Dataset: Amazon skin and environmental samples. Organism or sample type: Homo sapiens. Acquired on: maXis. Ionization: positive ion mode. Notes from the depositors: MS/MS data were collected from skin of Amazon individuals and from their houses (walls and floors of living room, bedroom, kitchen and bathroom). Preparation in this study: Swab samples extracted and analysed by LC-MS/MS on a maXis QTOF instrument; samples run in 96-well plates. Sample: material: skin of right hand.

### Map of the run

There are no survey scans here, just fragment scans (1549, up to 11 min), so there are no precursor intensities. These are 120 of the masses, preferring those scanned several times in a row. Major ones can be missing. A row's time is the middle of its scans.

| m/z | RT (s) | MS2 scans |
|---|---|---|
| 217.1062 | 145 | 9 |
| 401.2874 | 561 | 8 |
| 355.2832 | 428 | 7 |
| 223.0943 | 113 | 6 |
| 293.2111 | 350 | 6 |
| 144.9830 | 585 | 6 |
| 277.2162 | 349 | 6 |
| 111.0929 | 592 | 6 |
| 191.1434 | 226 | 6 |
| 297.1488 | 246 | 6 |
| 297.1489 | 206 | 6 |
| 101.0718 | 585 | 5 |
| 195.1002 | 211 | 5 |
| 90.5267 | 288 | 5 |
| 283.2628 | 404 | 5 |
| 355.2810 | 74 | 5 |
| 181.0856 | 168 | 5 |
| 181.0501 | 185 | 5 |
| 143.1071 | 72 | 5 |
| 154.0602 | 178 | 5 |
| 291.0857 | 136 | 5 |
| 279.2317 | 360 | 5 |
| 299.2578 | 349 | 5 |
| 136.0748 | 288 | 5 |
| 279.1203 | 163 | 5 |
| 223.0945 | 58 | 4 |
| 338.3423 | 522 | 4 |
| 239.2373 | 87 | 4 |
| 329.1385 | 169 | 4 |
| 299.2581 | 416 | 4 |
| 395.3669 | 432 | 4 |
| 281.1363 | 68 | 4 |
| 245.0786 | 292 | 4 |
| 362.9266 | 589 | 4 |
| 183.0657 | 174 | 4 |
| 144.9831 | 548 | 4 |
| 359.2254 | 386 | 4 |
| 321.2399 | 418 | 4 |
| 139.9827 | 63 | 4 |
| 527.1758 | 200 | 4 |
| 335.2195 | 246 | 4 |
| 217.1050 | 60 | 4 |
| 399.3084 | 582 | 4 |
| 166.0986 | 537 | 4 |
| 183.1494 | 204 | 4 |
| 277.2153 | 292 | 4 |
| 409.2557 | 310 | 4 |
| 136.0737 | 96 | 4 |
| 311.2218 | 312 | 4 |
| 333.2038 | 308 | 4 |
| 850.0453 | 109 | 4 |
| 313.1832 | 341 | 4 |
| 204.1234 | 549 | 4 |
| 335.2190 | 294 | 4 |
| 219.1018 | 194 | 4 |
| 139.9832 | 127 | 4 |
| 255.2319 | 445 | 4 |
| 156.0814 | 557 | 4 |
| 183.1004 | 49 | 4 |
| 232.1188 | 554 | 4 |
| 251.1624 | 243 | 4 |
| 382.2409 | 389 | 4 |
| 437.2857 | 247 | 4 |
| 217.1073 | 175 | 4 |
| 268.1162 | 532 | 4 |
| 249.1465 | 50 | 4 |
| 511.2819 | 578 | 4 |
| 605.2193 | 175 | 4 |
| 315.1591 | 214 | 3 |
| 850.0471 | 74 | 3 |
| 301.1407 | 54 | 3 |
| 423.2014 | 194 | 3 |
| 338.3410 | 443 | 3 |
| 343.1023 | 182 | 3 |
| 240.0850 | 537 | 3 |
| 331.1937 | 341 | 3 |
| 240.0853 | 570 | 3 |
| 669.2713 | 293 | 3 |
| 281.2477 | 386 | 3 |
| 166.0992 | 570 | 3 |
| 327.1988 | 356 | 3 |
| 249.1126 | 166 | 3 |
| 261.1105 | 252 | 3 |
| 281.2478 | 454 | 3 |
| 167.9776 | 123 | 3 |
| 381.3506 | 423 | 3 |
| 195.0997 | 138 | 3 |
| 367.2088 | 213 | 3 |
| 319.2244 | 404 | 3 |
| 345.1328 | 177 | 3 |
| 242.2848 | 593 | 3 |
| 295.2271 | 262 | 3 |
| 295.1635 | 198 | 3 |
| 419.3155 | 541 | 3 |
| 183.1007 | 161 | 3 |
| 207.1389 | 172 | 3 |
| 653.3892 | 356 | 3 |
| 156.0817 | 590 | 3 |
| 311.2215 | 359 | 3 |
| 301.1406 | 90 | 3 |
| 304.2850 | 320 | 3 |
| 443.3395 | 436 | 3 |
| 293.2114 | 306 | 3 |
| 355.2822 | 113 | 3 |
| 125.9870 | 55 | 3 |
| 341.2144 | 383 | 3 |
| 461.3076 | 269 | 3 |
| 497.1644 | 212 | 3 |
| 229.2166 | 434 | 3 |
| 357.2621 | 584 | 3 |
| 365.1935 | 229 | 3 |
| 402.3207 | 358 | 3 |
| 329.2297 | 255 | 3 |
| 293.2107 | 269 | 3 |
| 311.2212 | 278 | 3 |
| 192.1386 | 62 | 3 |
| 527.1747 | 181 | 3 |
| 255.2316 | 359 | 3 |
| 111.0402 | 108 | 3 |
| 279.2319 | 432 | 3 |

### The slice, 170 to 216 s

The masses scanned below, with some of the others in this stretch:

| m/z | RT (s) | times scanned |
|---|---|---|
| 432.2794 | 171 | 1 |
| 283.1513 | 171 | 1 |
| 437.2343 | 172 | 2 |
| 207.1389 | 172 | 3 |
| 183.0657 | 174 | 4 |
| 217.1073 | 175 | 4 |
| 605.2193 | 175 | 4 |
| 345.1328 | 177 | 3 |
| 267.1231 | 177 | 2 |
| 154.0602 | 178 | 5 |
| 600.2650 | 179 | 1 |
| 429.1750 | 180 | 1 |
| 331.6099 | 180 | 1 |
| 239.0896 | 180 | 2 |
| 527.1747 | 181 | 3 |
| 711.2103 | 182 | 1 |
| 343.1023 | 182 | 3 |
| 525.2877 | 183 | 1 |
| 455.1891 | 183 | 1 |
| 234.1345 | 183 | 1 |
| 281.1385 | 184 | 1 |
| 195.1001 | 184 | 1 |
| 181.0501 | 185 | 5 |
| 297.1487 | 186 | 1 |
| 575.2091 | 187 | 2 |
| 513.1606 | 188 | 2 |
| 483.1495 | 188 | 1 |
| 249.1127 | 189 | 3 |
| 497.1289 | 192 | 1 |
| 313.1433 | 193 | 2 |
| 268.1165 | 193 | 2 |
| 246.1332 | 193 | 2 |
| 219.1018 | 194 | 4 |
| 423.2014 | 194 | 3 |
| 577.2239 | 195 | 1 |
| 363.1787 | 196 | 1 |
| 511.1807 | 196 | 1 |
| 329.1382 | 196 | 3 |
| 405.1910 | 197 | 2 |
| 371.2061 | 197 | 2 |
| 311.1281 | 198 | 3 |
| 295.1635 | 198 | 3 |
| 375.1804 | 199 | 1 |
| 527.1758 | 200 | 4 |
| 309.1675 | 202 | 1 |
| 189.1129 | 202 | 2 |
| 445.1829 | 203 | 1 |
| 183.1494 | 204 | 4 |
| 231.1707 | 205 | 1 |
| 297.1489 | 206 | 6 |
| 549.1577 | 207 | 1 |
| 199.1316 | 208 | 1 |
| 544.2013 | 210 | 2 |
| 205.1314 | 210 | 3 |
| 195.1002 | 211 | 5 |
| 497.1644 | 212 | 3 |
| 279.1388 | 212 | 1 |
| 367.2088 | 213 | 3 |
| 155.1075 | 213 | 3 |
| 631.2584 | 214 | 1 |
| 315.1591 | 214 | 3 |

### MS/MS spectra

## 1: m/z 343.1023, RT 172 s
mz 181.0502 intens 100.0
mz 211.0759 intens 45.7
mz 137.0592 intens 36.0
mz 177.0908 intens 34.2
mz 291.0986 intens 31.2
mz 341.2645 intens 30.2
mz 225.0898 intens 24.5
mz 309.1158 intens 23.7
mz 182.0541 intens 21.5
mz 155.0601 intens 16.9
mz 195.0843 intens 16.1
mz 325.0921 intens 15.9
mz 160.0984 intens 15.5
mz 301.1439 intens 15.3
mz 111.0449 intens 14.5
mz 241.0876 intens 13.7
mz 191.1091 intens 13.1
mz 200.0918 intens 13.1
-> Tentative composition C15H19O9+. A better scan would help confirm this. Some main peaks are unassigned, so the spectrum may be mixed.

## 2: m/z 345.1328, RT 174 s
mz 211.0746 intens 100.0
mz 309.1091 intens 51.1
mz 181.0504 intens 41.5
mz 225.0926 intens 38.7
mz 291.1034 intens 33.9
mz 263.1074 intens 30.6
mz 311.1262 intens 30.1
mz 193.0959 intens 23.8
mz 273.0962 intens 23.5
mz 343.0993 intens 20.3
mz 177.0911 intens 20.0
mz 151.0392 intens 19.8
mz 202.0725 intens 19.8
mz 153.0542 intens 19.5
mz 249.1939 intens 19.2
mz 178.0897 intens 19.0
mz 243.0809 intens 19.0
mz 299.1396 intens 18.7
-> Tentative composition C19H21O6+. Some main peaks are unassigned, so the spectrum may be mixed.

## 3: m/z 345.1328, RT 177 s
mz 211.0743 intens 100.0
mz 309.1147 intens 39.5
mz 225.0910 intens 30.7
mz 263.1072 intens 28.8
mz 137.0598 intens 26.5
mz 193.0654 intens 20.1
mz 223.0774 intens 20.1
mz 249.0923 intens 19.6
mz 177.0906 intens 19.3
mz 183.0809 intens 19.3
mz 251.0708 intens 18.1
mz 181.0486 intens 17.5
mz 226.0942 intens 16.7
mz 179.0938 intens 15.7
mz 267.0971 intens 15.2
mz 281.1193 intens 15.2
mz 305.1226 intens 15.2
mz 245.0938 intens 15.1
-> Neutral losses: C6H10O5 to 183.0809.

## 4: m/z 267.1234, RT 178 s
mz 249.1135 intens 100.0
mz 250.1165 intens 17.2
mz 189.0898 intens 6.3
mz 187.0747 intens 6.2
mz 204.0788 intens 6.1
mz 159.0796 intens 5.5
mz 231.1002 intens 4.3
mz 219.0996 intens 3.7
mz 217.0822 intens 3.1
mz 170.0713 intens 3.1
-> The ion is C14H19O5+. Estimated probability 1.00.
Peak assignments:
- 159.0796 C11H11O+
- 187.0747 C12H11O2+
- 231.1002 C14H15O3+ loss of 2 H2O
- 249.1135 C14H17O4+ loss of H2O

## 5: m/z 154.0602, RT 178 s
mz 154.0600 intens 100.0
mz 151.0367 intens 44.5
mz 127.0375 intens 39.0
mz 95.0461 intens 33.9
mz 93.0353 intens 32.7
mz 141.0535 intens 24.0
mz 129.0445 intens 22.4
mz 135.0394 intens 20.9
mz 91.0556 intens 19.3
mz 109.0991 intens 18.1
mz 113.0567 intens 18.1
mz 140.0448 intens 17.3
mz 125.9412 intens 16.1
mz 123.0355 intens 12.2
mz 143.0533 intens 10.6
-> Fragments with one fitting formula: 140.0448 C5H6N3O2+.

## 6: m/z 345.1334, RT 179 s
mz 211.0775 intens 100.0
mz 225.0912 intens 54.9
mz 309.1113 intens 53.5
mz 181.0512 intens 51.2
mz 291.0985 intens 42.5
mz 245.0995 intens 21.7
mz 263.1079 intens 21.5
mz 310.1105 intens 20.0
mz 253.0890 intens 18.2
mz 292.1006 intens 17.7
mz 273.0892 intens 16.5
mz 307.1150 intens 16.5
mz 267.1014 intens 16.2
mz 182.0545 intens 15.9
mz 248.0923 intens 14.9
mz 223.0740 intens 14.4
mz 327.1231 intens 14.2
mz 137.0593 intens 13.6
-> Tentative composition C19H21O6+. A better scan would help confirm this.

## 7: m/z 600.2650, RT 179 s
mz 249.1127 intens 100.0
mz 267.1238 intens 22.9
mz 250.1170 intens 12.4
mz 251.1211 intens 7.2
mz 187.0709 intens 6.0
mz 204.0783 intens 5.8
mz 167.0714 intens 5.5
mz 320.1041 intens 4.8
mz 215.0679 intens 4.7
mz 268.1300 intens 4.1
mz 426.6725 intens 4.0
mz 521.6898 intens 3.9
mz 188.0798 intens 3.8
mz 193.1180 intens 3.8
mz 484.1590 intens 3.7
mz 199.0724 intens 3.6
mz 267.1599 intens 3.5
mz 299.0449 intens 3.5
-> Tentatively Lyoniresinol 9'-glucoside, COc1cc(C2c3c(cc(OC)c(O)c3OC)CC(CO)C2COC2OC(CO)C(O)C(O)C2O)cc(OC)c1O or a related isomer (C28H38O13, [M+NH4]+). Estimated probability 0.53. Likely class: Lignan glycosides.
Peak assignments:
- 249.1127 C14H17O4+
- 267.1238 C14H19O5+

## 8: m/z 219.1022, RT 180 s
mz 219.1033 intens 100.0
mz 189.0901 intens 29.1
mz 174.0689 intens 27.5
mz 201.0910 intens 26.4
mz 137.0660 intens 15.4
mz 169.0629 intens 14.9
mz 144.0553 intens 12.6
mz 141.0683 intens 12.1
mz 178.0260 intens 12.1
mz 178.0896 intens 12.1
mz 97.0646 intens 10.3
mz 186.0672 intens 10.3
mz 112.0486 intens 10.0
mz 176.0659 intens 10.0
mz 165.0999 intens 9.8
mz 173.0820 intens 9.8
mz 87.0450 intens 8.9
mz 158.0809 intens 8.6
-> The ion is C13H15O3+.

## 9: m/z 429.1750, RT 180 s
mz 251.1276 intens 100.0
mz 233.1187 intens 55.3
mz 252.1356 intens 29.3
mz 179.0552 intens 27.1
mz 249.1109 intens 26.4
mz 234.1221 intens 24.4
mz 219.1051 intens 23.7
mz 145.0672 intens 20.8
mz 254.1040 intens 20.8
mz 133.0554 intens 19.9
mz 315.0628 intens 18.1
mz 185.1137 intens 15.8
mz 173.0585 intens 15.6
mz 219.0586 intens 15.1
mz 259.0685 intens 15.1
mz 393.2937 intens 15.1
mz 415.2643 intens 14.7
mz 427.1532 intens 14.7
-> Tentative composition C20H29O10+. A better scan would help confirm this. Some main peaks are unassigned, so the spectrum may be mixed.

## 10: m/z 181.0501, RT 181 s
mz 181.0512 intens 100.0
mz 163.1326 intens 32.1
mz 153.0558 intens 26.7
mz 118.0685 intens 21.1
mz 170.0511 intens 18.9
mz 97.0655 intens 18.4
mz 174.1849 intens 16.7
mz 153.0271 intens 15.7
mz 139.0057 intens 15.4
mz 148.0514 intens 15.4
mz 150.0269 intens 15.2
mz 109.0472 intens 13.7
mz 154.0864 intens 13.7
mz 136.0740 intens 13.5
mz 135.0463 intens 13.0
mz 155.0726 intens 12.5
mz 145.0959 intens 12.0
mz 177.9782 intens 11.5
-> Neutral losses: CO to 153.0558.

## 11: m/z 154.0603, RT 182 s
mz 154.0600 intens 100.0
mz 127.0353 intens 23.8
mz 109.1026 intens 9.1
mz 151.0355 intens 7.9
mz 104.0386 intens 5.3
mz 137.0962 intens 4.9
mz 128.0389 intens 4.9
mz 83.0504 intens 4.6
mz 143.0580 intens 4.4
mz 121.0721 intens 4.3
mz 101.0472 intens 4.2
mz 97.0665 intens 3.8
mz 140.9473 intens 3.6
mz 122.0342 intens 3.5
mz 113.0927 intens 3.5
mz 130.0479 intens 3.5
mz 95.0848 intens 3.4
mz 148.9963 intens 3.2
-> Neutral losses: CH4O to 122.0342. Fragments with one fitting formula: 122.0342 C5H4N3O+.

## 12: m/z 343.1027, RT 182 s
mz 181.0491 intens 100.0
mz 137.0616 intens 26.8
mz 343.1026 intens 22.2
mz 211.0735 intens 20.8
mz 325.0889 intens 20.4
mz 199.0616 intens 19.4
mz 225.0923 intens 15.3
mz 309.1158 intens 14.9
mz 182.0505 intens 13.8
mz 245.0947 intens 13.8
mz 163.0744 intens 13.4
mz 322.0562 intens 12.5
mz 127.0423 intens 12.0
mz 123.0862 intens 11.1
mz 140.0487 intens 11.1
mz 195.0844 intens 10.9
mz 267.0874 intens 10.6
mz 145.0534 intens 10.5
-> Neutral losses: H2S to 309.1158, C6H10O5 to 181.0491.

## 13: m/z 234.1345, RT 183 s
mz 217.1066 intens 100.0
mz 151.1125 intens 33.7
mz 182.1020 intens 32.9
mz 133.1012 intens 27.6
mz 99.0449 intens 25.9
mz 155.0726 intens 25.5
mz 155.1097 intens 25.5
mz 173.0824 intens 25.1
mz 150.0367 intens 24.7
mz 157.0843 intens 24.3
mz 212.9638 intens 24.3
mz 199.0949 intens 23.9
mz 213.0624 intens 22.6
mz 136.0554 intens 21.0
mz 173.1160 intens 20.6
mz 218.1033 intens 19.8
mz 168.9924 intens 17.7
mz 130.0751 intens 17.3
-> Tentative composition C10H20NO5+.

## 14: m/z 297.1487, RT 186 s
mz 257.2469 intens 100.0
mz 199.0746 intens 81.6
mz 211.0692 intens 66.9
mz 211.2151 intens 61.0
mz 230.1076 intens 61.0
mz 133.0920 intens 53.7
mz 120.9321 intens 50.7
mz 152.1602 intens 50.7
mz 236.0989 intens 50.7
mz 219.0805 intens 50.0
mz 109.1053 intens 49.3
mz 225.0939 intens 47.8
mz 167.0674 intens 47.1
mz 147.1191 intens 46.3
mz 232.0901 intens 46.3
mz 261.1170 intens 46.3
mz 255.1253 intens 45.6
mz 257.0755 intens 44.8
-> The ion is C19H21O3+. A better scan would help confirm this. Some main peaks are unassigned, so the spectrum may be mixed.

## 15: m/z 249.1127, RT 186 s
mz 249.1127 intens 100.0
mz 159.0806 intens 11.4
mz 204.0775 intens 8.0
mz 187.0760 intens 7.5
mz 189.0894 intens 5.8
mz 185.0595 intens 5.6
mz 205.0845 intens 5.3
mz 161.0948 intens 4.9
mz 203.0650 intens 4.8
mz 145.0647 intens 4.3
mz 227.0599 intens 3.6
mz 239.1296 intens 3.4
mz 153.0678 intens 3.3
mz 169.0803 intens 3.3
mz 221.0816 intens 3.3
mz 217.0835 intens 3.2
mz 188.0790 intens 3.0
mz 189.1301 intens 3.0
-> The ion is C14H17O4+.

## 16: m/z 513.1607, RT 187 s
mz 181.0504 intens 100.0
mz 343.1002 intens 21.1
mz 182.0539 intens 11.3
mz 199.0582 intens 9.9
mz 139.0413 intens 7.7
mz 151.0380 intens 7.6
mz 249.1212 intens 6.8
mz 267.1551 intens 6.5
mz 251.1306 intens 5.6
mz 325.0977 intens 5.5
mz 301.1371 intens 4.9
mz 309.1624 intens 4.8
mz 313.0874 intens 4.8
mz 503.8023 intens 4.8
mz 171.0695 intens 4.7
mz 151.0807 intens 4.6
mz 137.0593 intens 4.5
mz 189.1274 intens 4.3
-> Ion C23H29O13+, likely [M+H]+ of C23H28O13; structure open. Estimated probability 0.79. Likely class: Tannins.
Possible structures for C23H28O13 [M+H]+ (probability):
- COc1cc(C(=O)OCC2OC(Oc3cc(O)c(OC)c(OC)c3)C(O)C(O)C2O)cc(OC)c1O, p=0.16
- COc1cc(O)cc(OC)c1OC1OC(COC(=O)c2c(OC)cc(O)cc2OC)C(O)C(O)C1O, p=0.15
- COc1cc(C(=O)OCC2OC(Oc3c(OC)cc(O)cc3OC)C(O)C(O)C2O)cc(OC)c1O, p=0.05
- not listed, p=0.64
Peak assignments:
- 137.0593 C8H9O2+
- 151.0380 C8H7O3+
- 181.0504 C9H9O4+
- 189.1274 C13H17O+
- 343.1002 C15H19O9+

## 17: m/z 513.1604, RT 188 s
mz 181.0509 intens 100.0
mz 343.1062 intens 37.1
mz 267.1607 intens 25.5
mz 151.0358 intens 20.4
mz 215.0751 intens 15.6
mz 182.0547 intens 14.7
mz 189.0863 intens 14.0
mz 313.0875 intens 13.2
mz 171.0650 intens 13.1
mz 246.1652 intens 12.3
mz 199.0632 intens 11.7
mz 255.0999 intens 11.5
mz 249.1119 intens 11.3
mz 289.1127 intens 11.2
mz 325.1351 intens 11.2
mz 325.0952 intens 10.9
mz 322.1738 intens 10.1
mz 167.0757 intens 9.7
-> The ion is C23H29O13+. A better scan would help confirm this.

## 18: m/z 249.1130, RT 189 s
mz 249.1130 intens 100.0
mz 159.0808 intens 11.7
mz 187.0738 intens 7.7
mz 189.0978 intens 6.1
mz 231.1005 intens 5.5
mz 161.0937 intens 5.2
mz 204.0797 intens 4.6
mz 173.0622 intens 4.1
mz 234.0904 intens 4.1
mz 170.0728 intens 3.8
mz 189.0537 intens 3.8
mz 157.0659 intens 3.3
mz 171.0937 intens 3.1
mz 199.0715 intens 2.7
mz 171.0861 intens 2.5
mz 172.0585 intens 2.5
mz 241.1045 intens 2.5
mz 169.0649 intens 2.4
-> The ion is C14H17O4+.

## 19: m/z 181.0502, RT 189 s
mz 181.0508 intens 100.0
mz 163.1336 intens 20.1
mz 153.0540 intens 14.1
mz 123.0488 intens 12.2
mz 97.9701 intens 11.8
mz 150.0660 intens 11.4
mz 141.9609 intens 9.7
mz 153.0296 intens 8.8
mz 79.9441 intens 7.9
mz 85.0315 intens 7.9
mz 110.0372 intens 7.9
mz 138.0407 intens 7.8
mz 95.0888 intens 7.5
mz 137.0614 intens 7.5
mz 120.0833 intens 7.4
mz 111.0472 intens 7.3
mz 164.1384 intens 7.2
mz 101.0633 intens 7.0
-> Tentative composition C9H9O4+.

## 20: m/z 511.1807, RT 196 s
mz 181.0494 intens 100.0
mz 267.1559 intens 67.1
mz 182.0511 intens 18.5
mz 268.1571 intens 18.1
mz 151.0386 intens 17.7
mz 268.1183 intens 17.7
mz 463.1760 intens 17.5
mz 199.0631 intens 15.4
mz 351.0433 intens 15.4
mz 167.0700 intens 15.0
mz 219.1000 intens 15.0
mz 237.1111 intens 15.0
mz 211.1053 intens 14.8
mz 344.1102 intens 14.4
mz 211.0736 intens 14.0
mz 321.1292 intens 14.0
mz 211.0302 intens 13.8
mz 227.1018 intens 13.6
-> Neutral losses: CH4S to 463.1760.

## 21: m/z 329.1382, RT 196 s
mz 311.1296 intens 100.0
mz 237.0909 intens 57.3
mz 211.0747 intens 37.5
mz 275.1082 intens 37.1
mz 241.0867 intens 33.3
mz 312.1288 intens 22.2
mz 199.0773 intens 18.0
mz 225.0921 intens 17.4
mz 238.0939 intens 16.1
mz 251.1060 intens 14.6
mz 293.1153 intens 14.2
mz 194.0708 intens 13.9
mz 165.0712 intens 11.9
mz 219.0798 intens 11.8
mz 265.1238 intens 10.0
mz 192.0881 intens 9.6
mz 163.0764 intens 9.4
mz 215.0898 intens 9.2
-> Ion C19H21O5+, likely [M+H]+ of C19H20O5; structure open. Estimated probability 0.91.
Peak assignments:
- 163.0764 C10H11O2+
- 211.0747 C14H11O2+
- 219.0798 C16H11O+
- 225.0921 C15H13O2+
- 237.0909 C16H13O2+ loss of C3H8O3
- 241.0867 C15H13O3+ loss of C4H8O2
- 251.1060 C17H15O2+ loss of C2H6O3
- 265.1238 C18H17O2+ loss of CH2O2 + H2O
- 275.1082 C19H15O2+ loss of 3 H2O
- 293.1153 C19H17O3+ loss of 2 H2O
- 311.1296 C19H19O4+ loss of H2O

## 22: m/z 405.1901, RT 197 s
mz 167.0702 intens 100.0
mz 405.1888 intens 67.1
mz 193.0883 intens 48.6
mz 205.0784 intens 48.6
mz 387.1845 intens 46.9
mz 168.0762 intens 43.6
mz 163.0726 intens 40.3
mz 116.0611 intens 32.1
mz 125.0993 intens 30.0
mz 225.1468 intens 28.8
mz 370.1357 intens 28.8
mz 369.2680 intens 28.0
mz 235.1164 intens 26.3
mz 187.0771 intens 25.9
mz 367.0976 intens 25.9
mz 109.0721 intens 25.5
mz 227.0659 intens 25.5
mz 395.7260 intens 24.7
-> Tentative composition C22H29O7+. Some main peaks are unassigned, so the spectrum may be mixed.

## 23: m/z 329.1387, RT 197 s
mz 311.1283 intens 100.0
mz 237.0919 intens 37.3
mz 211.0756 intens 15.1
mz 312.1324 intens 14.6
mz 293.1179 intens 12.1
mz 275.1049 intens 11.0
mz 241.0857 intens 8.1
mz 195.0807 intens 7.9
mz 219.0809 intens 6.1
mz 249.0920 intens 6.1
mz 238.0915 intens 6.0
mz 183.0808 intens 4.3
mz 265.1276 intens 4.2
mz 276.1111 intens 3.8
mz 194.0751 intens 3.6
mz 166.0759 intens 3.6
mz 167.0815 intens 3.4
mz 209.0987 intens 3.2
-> Ion C19H21O5+, likely [M+H]+ of C19H20O5; structure open. Estimated probability 0.93.
Peak assignments:
- 183.0808 C13H11O+
- 195.0807 C14H11O+
- 211.0756 C14H11O2+
- 219.0809 C16H11O+
- 237.0919 C16H13O2+ loss of C3H8O3
- 241.0857 C15H13O3+ loss of C4H8O2
- 249.0920 C17H13O2+
- 275.1049 C19H15O2+ loss of 3 H2O
- 293.1179 C19H17O3+ loss of 2 H2O
- 311.1283 C19H19O4+ loss of H2O

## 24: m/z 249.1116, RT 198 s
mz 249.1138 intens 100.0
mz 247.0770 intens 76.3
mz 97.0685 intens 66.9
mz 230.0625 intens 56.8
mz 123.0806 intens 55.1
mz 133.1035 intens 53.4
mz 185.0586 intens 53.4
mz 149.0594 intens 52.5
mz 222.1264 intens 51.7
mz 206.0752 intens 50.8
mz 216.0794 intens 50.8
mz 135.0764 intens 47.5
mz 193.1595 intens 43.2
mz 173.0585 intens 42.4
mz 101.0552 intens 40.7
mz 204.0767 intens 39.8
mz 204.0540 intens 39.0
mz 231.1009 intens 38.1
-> Tentative composition C14H17O4+. A better scan would help confirm this. Some main peaks are unassigned, so the spectrum may be mixed.

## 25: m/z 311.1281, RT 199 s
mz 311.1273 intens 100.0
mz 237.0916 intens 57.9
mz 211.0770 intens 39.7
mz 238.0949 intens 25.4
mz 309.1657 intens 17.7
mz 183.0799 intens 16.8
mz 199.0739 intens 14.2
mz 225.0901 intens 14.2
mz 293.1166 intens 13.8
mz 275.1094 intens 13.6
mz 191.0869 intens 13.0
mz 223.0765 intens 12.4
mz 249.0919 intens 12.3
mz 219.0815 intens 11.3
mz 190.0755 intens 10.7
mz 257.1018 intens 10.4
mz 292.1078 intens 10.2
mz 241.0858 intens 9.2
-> Tentative composition C19H19O4+. A better scan would help confirm this.

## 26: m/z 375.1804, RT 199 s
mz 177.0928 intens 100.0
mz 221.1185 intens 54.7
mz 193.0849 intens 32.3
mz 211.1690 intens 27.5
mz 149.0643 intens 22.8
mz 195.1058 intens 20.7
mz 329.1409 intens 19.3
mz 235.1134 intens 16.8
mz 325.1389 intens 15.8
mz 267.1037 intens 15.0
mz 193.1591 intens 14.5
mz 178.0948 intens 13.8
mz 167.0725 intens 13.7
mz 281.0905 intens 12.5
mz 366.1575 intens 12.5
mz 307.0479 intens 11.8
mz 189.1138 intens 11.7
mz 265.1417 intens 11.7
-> Tentative composition C21H27O6+. A better scan would help confirm this. Some main peaks are unassigned, so the spectrum may be mixed.

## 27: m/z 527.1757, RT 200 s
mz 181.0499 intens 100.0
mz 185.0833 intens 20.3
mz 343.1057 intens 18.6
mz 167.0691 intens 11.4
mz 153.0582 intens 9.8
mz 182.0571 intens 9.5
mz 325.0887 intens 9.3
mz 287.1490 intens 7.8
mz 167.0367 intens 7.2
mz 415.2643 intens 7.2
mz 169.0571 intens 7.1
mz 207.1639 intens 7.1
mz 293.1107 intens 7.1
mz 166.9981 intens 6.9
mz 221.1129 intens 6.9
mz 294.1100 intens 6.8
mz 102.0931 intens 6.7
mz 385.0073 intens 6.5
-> Ion C24H31O13+, likely [M+H]+ of C24H30O13; structure open. A better scan would help confirm this. Estimated probability 0.77.
Possible structures for C24H30O13 [M+H]+ (probability):
- COc1cc(C(=O)OCC2OC(Oc3cc(OC)c(OC)c(OC)c3)C(O)C(O)C2O)cc(OC)c1O, p=0.16
- not listed, p=0.84
Peak assignments:
- 181.0499 C9H9O4+
- 287.1490 C14H23O6+

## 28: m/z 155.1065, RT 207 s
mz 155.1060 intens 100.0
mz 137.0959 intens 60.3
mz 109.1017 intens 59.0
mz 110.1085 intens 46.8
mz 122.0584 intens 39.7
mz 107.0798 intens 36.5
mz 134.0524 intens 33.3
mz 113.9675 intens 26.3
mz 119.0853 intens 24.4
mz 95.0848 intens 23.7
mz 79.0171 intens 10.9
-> The ion is C9H15O2+. Estimated probability 1.00.
Peak assignments:
- 79.0171 C5H3O+
- 95.0848 C7H11+ loss of C2H4O2
- 109.1017 C8H13+ loss of CH2O2
- 119.0853 C9H11+ loss of 2 H2O
- 137.0959 C9H13O+ loss of H2O
- 155.1060 C9H15O2+ precursor

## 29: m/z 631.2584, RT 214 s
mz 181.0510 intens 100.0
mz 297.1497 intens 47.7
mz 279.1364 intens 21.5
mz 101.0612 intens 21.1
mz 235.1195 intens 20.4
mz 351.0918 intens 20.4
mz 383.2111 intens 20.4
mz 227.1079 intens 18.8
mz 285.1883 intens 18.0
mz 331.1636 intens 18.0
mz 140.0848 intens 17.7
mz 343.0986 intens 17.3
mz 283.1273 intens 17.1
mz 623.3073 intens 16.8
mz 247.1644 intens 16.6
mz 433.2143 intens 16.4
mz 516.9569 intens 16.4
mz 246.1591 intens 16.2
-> Unassigned.

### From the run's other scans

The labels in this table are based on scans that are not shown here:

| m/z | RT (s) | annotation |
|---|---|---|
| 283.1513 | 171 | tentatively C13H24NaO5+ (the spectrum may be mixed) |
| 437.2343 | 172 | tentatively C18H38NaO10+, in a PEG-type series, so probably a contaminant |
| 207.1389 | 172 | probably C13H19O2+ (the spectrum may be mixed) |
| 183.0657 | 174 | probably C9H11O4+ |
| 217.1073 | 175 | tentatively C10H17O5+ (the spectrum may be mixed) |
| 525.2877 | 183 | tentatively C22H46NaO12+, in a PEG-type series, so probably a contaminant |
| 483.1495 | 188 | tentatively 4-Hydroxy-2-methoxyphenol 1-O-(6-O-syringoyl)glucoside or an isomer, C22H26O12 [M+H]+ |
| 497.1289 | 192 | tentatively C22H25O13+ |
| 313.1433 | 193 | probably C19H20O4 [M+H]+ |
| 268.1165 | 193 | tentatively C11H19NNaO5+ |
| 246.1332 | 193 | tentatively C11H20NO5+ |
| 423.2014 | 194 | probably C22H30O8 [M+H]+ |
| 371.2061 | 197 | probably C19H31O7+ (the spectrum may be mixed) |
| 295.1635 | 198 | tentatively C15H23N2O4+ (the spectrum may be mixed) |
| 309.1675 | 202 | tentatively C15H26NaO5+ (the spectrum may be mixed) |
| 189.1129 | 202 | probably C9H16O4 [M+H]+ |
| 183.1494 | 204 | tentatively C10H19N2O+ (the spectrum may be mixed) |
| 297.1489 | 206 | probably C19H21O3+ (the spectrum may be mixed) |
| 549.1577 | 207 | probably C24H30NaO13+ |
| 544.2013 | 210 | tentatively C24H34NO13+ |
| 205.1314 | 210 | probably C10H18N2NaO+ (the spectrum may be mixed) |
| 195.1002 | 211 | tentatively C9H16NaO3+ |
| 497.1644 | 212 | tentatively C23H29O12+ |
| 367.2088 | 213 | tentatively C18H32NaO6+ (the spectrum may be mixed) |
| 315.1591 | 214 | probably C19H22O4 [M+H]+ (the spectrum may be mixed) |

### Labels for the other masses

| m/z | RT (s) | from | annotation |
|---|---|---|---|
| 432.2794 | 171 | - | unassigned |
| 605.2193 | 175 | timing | probably [M+Na]+ of the molecule that gives 600.2650 (tentatively Lyoniresinol 9'-glucoside or an isomer) |
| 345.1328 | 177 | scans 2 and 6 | tentatively C19H21O6+ (the spectrum may be mixed) |
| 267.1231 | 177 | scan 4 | C14H19O5+ |
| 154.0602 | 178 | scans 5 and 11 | unassigned |
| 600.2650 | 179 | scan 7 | tentatively Lyoniresinol 9'-glucoside or an isomer, C28H38O13 [M+NH4]+ |
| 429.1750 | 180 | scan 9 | tentatively C20H29O10+ (the spectrum may be mixed) |
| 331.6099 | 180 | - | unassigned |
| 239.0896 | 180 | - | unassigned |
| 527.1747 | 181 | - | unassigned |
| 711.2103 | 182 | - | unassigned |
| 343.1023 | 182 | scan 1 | tentatively C15H19O9+ (the spectrum may be mixed) |
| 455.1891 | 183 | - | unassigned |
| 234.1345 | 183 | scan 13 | tentatively C10H20NO5+ |
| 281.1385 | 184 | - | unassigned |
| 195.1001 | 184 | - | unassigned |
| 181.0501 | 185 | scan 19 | tentatively C9H9O4+ |
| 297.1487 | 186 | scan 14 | probably C19H21O3+ (the spectrum may be mixed) |
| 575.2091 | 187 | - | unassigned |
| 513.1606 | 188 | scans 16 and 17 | probably C23H28O13 [M+H]+ |
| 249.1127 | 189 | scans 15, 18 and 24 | probably C14H17O4+ |
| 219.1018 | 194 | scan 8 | probably C13H15O3+ |
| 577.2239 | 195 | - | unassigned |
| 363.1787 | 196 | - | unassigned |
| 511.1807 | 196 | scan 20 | unassigned |
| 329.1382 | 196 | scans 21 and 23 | probably C19H20O5 [M+H]+ |
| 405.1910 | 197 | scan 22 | tentatively C22H29O7+ (the spectrum may be mixed) |
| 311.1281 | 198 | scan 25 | tentatively C19H19O4+ |
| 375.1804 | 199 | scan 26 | tentatively C21H27O6+ (the spectrum may be mixed) |
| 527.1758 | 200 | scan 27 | probably C24H30O13 [M+H]+ |
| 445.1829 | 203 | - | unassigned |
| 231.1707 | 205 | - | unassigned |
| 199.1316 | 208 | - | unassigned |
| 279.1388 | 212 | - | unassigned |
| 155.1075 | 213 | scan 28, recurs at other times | C9H15O2+ (perhaps background, or a peak's tail) |
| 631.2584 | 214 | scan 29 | unassigned |

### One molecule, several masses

- At 179 s, 2 masses probably come from one molecule, tentatively Lyoniresinol 9'-glucoside or an isomer (C28H38O13): 600.2650 [M+NH4]+ and 605.2193 [M+Na]+.